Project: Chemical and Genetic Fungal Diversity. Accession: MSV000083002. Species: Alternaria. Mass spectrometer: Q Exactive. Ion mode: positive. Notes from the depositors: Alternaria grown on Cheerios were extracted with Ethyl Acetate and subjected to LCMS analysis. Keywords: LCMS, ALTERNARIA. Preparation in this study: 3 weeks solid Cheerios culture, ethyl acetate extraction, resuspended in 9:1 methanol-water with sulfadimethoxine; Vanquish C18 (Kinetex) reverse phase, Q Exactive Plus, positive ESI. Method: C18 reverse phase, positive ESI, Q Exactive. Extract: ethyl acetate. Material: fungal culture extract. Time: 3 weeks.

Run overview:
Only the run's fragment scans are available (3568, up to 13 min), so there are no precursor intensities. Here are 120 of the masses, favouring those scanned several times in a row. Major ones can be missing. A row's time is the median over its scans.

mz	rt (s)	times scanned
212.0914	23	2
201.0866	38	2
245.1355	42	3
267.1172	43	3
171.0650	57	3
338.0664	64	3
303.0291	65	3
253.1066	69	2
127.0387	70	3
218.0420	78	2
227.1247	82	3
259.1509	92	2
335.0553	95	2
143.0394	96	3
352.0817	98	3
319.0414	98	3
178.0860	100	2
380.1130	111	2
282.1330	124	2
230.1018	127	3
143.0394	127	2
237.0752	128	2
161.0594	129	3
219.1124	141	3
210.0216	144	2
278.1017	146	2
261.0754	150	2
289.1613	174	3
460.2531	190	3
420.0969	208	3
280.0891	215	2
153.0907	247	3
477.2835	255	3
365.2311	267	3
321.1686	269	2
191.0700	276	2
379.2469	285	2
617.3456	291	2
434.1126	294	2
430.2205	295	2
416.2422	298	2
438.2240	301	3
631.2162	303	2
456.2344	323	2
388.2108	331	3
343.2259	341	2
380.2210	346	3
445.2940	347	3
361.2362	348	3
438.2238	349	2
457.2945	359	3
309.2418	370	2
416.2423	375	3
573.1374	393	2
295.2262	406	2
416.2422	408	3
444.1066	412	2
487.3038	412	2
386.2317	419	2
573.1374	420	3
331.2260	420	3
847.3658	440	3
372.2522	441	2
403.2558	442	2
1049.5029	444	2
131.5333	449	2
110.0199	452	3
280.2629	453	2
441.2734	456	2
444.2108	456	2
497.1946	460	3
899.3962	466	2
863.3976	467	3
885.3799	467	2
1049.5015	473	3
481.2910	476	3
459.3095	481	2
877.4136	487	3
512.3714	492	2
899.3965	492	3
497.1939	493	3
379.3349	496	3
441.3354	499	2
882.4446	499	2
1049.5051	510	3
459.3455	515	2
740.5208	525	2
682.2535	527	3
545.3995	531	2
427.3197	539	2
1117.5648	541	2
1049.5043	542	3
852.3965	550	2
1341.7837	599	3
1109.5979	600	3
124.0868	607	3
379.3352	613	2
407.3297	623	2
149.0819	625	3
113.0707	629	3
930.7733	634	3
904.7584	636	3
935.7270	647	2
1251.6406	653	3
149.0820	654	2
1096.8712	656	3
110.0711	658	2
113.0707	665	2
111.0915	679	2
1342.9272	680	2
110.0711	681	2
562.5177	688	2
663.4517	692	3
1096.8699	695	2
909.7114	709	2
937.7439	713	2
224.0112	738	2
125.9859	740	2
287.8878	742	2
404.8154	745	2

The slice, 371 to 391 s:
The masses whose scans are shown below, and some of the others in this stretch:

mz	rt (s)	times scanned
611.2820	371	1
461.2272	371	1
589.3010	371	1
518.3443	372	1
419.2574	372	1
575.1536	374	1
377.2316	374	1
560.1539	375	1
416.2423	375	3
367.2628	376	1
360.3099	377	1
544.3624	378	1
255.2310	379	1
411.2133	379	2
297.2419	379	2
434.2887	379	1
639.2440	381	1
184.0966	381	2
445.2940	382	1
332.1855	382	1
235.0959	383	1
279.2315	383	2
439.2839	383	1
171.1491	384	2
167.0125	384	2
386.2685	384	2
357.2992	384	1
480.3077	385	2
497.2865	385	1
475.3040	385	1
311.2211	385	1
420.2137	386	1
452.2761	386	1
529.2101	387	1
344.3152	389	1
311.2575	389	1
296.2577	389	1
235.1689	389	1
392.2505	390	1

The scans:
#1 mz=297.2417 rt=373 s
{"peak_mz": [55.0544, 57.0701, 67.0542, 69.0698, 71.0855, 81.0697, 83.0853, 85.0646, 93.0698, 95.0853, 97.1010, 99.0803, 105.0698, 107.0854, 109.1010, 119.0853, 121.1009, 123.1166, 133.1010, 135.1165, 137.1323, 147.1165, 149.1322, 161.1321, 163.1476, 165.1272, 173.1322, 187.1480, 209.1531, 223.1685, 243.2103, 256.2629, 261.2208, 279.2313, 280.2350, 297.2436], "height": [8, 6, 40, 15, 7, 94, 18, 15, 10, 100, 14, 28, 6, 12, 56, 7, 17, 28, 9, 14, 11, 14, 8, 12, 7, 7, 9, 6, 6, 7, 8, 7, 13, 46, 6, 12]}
Ion formula C18H33O3+; adduct and structure open.
Peak assignments: 297.2436 precursor; 279.2313 C18H31O2+ (H2O lost); 261.2208 C18H29O+ (2 H2O lost); 243.2103 C18H27+ (3 H2O lost); 223.1685 C14H23O2+ (C4H10O lost); 209.1531 C13H21O2+ (C5H12O lost); 165.1272 C11H17O+; 163.1476 C12H19+; 161.1321 C12H17+; 149.1322 C11H17+; 147.1165 C11H15+; 137.1323 C10H17+; 135.1165 C10H15+; 133.1010 C10H13+; 123.1166 C9H15+; 121.1009 C9H13+; 119.0853 C9H11+; 109.1010 C8H13+; 107.0854 C8H11+; 105.0698 C8H9+; 99.0803 C6H11O+; 97.1010 C7H13+; 95.0853 C7H11+; 93.0698 C7H9+; 85.0646 C5H9O+; 83.0853 C6H11+; 81.0697 C6H9+; 71.0855 C5H11+; 69.0698 C5H9+; 67.0542 C5H7+; 57.0701 C4H9+; 55.0544 C4H7+

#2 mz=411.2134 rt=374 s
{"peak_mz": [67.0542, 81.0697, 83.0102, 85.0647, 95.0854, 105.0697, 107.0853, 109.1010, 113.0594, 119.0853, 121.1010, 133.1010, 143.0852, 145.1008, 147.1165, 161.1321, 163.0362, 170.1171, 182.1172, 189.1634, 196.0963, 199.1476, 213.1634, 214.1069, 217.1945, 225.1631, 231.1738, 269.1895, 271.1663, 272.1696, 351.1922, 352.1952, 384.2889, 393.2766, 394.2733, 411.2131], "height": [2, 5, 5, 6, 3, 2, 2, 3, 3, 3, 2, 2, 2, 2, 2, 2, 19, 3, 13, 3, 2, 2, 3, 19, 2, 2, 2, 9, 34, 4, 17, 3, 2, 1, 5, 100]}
Ion C23H32NaO5+, likely [M+Na]+ of C23H32O5; structure open.
Structure candidates for C23H32O5 [M+Na]+, most likely first: Tricycloalternarene b, CC(=O)OCC(C)=CCCC(C)C1=CCC2(C)OC3=C(CC12)C(=O)C(O)CC3 (10%); other (90%)
Peak assignments: 411.2131 precursor; 351.1922 C21H28NaO3+ (C2H4O2 lost); 271.1663 C16H24NaO2+; 269.1895 C19H25O+; 231.1738 C16H23O+; 225.1631 C17H21+; 217.1945 C16H25+; 213.1634 C16H21+; 199.1476 C15H19+; 189.1634 C14H21+; 163.0362 C7H8NaO3+; 161.1321 C12H17+; 147.1165 C11H15+; 145.1008 C11H13+; 143.0852 C11H11+; 133.1010 C10H13+; 121.1010 C9H13+; 119.0853 C9H11+; 113.0594 C6H9O2+; 109.1010 C8H13+; 107.0853 C8H11+; 105.0697 C8H9+; 95.0854 C7H11+; 85.0647 C5H9O+; 83.0102 C2H4NaO2+; 81.0697 C6H9+; 67.0542 C5H7+

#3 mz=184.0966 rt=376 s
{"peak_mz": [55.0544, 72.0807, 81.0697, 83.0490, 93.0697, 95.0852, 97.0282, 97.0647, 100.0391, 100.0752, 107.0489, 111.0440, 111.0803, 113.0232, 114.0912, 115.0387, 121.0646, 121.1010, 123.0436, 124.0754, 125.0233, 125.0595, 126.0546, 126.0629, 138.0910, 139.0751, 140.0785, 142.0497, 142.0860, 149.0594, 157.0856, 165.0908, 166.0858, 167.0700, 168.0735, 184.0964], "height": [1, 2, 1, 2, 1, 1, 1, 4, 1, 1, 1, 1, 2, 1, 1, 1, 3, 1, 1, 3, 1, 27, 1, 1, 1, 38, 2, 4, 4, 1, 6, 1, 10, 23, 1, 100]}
Ion C9H14NO3+, likely [M+H]+ of C9H13NO3; structure open.
Structure candidates for C9H13NO3 [M+H]+, most likely first: 3-Aipta, CC(=O)C1=C(O)C(C(C)C)NC1=O (15%); other (85%)
Peak assignments: 184.0964 precursor; 167.0700 C9H11O3+ (NH3 lost); 166.0858 C9H12NO2+ (H2O lost); 157.0856 C8H13O3+ (HCN lost); 142.0860 C7H12NO2+ (C2H2O lost); 142.0497 C6H8NO3+ (C3H6 lost); 139.0751 C8H11O2+ (CH3NO lost); 125.0595 C7H9O2+ (C2H5NO lost); 124.0754 C7H10NO+ (C2H4O2 lost); 121.0646 C8H9O+ (CH5NO2 lost); 111.0803 C7H11O+ (C2H3NO2 lost); 97.0647 C6H9O+ (C3H5NO2 lost); 83.0490 C5H7O+; 72.0807 C4H10N+

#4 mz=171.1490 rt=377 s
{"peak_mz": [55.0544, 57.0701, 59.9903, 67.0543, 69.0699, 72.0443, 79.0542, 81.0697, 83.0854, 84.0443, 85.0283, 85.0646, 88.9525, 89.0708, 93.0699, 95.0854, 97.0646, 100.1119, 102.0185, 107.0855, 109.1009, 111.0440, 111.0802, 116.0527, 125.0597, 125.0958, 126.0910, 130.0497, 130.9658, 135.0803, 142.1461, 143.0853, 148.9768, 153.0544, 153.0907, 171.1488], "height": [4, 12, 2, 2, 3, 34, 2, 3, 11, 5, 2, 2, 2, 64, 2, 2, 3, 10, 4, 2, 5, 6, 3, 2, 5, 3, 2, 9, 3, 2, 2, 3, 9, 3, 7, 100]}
Ion C9H19N2O+, likely [M+H]+ of C9H18N2O; structure open. This scan alone may not settle the call.
Structure candidates for C9H18N2O [M+H]+, most likely first: 3-Cyclohexyl-1,1-dimethylurea, CN(C)C(=O)NC1CCCCC1 (14%); other (86%)
Peak assignments: 171.1488 precursor; 125.0958 C8H13O+ (CH6N2 lost); 111.0802 C7H11O+ (C2H8N2 lost); 109.1009 C8H13+ (CH6N2O lost); 100.1119 C6H14N+ (C3H5NO lost); 97.0646 C6H9O+ (C3H10N2 lost); 89.0708 C3H9N2O+ (C6H10 lost); 84.0443 C4H6NO+ (C5H13N lost); 83.0854 C6H11+ (C3H8N2O lost); 81.0697 C6H9+ (C3H10N2O lost); 72.0443 C3H6NO+ (C6H13N lost); 69.0699 C5H9+; 57.0701 C4H9+; 55.0544 C4H7+

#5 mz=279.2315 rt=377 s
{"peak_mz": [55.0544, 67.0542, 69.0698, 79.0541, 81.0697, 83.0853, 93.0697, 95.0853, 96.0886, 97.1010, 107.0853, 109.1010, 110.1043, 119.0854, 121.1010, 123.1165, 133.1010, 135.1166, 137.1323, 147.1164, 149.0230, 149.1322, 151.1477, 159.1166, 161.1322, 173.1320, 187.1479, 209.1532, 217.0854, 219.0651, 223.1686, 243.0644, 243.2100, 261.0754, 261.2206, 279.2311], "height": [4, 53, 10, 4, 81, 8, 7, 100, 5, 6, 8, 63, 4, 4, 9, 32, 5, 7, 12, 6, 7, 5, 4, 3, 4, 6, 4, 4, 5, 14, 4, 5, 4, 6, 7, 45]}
Ion formula C18H31O2+; adduct and structure open.
Peak assignments: 279.2311 precursor; 261.2206 C18H29O+ (H2O lost); 243.2100 C18H27+ (2 H2O lost); 161.1322 C12H17+; 151.1477 C11H19+; 149.1322 C11H17+; 147.1164 C11H15+; 137.1323 C10H17+; 135.1166 C10H15+; 133.1010 C10H13+; 123.1165 C9H15+; 121.1010 C9H13+; 119.0854 C9H11+; 109.1010 C8H13+; 107.0853 C8H11+; 97.1010 C7H13+; 95.0853 C7H11+; 93.0697 C7H9+; 83.0853 C6H11+; 81.0697 C6H9+; 79.0541 C6H7+; 69.0698 C5H9+; 67.0542 C5H7+; 55.0544 C4H7+

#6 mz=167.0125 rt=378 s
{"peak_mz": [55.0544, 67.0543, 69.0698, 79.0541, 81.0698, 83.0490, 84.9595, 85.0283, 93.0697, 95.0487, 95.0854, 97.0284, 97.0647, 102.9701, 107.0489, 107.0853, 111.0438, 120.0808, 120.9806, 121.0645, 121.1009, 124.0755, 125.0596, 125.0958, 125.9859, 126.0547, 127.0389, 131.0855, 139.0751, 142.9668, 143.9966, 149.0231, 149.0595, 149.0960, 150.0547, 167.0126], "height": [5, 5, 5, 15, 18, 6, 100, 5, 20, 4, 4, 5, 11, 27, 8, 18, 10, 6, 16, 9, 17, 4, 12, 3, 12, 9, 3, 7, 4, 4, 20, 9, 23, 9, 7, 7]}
Likely inorganic or metal-containing ion. This scan alone may not settle the call.

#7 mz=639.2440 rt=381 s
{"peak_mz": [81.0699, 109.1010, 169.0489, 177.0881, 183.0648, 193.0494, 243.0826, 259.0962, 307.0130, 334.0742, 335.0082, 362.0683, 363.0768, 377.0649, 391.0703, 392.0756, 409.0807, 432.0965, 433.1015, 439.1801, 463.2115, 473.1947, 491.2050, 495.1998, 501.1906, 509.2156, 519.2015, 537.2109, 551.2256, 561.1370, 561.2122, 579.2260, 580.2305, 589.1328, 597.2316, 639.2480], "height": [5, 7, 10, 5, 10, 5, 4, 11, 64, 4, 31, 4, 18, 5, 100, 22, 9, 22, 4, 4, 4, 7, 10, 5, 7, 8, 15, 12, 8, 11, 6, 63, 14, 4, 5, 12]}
Ion formula probably C34H39O12+. This scan alone may not settle the call. Much of the strong signal is not assigned to this ion.

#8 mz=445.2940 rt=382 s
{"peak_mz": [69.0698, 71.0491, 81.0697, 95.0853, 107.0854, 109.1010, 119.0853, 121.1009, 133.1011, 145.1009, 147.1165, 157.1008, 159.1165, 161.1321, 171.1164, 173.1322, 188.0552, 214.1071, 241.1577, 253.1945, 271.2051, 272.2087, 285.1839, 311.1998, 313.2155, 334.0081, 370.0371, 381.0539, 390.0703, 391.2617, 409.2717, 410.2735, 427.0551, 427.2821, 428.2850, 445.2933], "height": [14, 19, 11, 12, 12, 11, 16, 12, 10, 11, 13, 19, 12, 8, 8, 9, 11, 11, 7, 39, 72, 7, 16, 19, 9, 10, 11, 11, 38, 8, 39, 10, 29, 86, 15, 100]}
Ion formula C27H41O5+; adduct and structure open.
Peak assignments: 445.2933 precursor; 427.2821 C27H39O4+ (H2O lost); 409.2717 C27H37O3+ (2 H2O lost); 391.2617 C27H35O2+ (3 H2O lost); 313.2155 C21H29O2+; 311.1998 C21H27O2+; 285.1839 C19H25O2+; 271.2051 C19H27O+; 253.1945 C19H25+; 241.1577 C17H21O+; 173.1322 C13H17+; 171.1164 C13H15+; 161.1321 C12H17+; 159.1165 C12H15+; 157.1008 C12H13+; 147.1165 C11H15+; 145.1009 C11H13+; 133.1011 C10H13+; 121.1009 C9H13+; 119.0853 C9H11+; 109.1010 C8H13+; 107.0854 C8H11+; 95.0853 C7H11+; 81.0697 C6H9+; 71.0491 C4H7O+; 69.0698 C5H9+

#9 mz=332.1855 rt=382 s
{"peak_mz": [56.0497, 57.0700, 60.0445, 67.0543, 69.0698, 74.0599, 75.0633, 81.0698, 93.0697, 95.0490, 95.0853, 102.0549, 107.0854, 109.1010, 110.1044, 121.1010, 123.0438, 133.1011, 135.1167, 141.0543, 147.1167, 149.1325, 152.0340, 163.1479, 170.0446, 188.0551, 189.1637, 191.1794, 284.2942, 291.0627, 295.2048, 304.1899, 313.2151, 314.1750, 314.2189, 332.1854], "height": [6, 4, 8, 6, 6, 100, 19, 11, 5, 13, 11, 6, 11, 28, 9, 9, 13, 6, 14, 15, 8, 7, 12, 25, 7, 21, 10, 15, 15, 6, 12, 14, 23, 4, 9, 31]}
Ion formula C19H26NO4+; adduct and structure open.
Peak assignments: 332.1854 precursor; 314.1750 C19H24NO3+ (H2O lost); 304.1899 C18H26NO3+ (CO lost); 191.1794 C14H23+; 189.1637 C14H21+; 170.0446 C7H8NO4+; 163.1479 C12H19+; 152.0340 C7H6NO3+; 149.1325 C11H17+; 147.1167 C11H15+; 141.0543 C7H9O3+; 135.1167 C10H15+; 133.1011 C10H13+; 123.0438 C7H7O2+; 121.1010 C9H13+; 109.1010 C8H13+; 107.0854 C8H11+; 102.0549 C4H8NO2+; 95.0853 C7H11+; 95.0490 C6H7O+; 93.0697 C7H9+; 81.0698 C6H9+; 74.0599 C3H8NO+; 69.0698 C5H9+; 67.0543 C5H7+; 60.0445 C2H6NO+; 57.0700 C4H9+; 56.0497 C3H6N+

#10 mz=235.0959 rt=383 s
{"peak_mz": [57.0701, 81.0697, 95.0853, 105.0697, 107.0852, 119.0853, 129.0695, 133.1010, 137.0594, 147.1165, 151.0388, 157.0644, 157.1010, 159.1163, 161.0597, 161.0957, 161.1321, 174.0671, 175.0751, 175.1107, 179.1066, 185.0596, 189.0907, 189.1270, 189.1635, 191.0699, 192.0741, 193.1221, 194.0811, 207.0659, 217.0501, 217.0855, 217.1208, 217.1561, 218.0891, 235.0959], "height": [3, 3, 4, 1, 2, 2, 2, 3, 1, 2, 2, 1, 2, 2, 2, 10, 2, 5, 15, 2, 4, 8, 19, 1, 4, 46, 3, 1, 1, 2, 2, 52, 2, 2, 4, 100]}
Ion C13H15O4+, likely [M+H]+ of C13H14O4; structure open.
Peak assignments: 235.0959 precursor; 217.0855 C13H13O3+ (H2O lost); 191.0699 C11H11O3+ (C2H4O lost); 189.0907 C12H13O2+ (CH2O2 lost); 185.0596 C12H9O2+; 179.1066 C11H15O2+ (C2O2 lost); 175.0751 C11H11O2+ (C2H4O2 lost); 161.0957 C11H13O+ (C2H2O3 lost); 151.0388 C8H7O3+ (C5H8O lost); 133.1010 C10H13+; 95.0853 C7H11+; 81.0697 C6H9+; 57.0701 C4H9+

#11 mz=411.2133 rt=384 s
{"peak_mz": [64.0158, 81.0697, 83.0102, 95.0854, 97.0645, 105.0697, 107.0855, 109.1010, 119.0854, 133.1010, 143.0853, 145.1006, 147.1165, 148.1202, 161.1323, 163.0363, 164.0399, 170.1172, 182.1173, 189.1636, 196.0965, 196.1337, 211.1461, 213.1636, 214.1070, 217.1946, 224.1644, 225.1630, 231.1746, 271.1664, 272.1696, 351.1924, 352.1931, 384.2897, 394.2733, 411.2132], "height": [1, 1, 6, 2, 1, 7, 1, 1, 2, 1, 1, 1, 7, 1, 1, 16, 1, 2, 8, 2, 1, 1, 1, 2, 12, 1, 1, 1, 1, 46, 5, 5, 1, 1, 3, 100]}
Ion C23H32NaO5+, likely [M+Na]+ of C23H32O5; structure open.
Structure candidates for C23H32O5 [M+Na]+, most likely first: Tricycloalternarene b, CC(=O)OCC(C)=CCCC(C)C1=CCC2(C)OC3=C(CC12)C(=O)C(O)CC3 (11%); other (89%)
Peak assignments: 411.2132 precursor; 351.1924 C21H28NaO3+ (C2H4O2 lost); 271.1664 C16H24NaO2+; 163.0363 C7H8NaO3+; 147.1165 C11H15+; 105.0697 C8H9+; 83.0102 C2H4NaO2+

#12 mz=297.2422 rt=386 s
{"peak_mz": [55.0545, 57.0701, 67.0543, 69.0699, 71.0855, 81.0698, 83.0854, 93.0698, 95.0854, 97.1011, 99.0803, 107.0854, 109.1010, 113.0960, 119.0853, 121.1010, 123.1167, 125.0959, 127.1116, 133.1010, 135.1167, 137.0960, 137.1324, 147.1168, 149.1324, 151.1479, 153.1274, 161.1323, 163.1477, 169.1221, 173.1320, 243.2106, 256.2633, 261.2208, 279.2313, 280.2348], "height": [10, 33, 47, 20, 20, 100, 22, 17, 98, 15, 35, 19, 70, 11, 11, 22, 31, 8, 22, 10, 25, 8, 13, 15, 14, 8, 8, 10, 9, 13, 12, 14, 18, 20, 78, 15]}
Ion formula C18H33O3+; adduct and structure open.
Peak assignments: 279.2313 C18H31O2+ (H2O lost); 261.2208 C18H29O+ (2 H2O lost); 243.2106 C18H27+ (3 H2O lost); 169.1221 C10H17O2+; 163.1477 C12H19+; 161.1323 C12H17+; 153.1274 C10H17O+; 151.1479 C11H19+; 149.1324 C11H17+; 147.1168 C11H15+; 137.1324 C10H17+; 137.0960 C9H13O+; 135.1167 C10H15+; 133.1010 C10H13+; 127.1116 C8H15O+; 125.0959 C8H13O+; 123.1167 C9H15+; 121.1010 C9H13+; 119.0853 C9H11+; 113.0960 C7H13O+; 109.1010 C8H13+; 107.0854 C8H11+; 99.0803 C6H11O+; 97.1011 C7H13+; 95.0854 C7H11+; 93.0698 C7H9+; 83.0854 C6H11+; 81.0698 C6H9+; 71.0855 C5H11+; 69.0699 C5H9+; 67.0543 C5H7+; 57.0701 C4H9+; 55.0545 C4H7+

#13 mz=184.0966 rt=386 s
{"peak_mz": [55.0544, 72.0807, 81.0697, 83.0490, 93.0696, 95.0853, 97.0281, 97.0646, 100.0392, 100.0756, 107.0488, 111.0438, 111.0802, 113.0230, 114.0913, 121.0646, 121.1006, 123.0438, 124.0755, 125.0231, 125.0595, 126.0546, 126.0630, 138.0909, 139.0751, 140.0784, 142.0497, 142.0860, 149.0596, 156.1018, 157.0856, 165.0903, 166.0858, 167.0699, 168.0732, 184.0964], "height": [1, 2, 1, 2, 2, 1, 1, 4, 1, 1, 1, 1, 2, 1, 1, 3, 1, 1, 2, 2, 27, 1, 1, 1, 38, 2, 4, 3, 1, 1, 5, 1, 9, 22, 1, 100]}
Ion C9H14NO3+, likely [M+H]+ of C9H13NO3; structure open.
Structure candidates for C9H13NO3 [M+H]+, most likely first: 3-Aipta, CC(=O)C1=C(O)C(C(C)C)NC1=O (15%); other (85%)
Peak assignments: 184.0964 precursor; 167.0699 C9H11O3+ (NH3 lost); 166.0858 C9H12NO2+ (H2O lost); 157.0856 C8H13O3+ (HCN lost); 142.0860 C7H12NO2+ (C2H2O lost); 142.0497 C6H8NO3+ (C3H6 lost); 139.0751 C8H11O2+ (CH3NO lost); 125.0595 C7H9O2+ (C2H5NO lost); 125.0231 C6H5O3+ (C3H9N lost); 124.0755 C7H10NO+ (C2H4O2 lost); 121.0646 C8H9O+ (CH5NO2 lost); 111.0802 C7H11O+ (C2H3NO2 lost); 97.0646 C6H9O+ (C3H5NO2 lost); 93.0696 C7H9+ (C2H5NO3 lost); 83.0490 C5H7O+; 72.0807 C4H10N+

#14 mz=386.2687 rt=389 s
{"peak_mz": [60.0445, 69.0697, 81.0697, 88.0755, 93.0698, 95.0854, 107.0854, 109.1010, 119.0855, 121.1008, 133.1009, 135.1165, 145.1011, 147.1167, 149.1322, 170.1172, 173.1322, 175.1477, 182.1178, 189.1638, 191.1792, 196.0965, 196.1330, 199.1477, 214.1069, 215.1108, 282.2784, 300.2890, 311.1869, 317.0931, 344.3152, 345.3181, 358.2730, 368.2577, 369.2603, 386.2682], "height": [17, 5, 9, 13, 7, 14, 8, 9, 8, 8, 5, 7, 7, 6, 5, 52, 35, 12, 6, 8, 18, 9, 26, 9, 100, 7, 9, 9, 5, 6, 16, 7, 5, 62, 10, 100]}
Ion C24H36NO3+, likely [M+H]+ of C24H35NO3; structure open.
Peak assignments: 386.2682 precursor; 368.2577 C24H34NO2+ (H2O lost); 358.2730 C23H36NO2+ (CO lost); 199.1477 C15H19+; 196.1330 C11H18NO2+; 196.0965 C10H14NO3+; 191.1792 C14H23+; 189.1638 C14H21+; 182.1178 C10H16NO2+; 175.1477 C13H19+; 173.1322 C13H17+; 170.1172 C9H16NO2+; 149.1322 C11H17+; 147.1167 C11H15+; 145.1011 C11H13+; 135.1165 C10H15+; 133.1009 C10H13+; 121.1008 C9H13+; 119.0855 C9H11+; 109.1010 C8H13+; 107.0854 C8H11+; 95.0854 C7H11+; 93.0698 C7H9+; 88.0755 C4H10NO+; 81.0697 C6H9+; 69.0697 C5H9+; 60.0445 C2H6NO+

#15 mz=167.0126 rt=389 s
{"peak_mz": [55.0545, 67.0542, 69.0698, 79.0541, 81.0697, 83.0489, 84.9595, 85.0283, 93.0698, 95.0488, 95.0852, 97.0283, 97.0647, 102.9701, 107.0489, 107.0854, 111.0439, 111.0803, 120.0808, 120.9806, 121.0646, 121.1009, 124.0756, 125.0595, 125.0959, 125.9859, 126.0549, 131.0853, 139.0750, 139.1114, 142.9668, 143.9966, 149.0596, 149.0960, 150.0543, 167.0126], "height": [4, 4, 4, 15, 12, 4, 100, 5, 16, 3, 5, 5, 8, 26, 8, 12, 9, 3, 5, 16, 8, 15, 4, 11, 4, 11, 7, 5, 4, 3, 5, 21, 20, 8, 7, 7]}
Likely inorganic or metal-containing ion. This scan alone may not settle the call.

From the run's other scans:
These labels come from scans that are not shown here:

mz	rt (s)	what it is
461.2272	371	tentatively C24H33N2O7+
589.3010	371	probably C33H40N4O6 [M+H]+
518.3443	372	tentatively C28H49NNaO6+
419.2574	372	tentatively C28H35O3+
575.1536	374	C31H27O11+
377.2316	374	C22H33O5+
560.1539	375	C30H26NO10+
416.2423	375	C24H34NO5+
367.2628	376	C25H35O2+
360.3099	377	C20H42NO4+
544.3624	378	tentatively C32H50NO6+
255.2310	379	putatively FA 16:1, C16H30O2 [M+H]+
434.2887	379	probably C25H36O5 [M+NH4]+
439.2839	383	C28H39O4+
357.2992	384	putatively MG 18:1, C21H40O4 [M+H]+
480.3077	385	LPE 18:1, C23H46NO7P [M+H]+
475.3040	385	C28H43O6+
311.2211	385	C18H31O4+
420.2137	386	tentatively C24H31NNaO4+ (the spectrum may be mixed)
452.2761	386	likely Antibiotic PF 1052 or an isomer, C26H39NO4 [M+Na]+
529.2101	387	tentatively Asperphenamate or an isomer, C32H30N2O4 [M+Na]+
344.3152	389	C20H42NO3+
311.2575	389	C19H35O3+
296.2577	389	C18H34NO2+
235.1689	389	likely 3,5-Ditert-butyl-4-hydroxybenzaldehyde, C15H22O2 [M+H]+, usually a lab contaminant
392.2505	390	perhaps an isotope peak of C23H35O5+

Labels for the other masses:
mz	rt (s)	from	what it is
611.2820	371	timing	probably [M+Na]+ of the molecule that gives 589.3010 (C33H40N4O6)
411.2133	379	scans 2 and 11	probably C23H32O5 [M+Na]+
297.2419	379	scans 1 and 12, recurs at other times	C18H33O3+ (perhaps background, or a peak's tail)
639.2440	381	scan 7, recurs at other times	tentatively C34H39O12+ (the spectrum may be mixed) (perhaps background, or a peak's tail)
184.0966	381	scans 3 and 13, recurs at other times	probably C9H13NO3 [M+H]+ (perhaps background, or a peak's tail)
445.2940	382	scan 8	C27H41O5+
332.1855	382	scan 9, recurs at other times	C19H26NO4+ (perhaps background, or a peak's tail)
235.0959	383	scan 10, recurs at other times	probably C13H14O4 [M+H]+ (perhaps background, or a peak's tail)
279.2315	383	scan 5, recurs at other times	C18H31O2+ (perhaps background, or a peak's tail)
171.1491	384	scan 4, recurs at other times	probably C9H18N2O [M+H]+ (perhaps background, or a peak's tail)
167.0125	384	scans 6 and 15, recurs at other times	probably an inorganic or metal-containing ion (perhaps background, or a peak's tail)
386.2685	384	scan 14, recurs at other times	probably C24H35NO3 [M+H]+ (perhaps background, or a peak's tail)
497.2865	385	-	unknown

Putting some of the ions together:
- At 371 s, 2 masses probably come from one molecule, C33H40N4O6: 589.3010 [M+H]+ and 611.2820 [M+Na]+.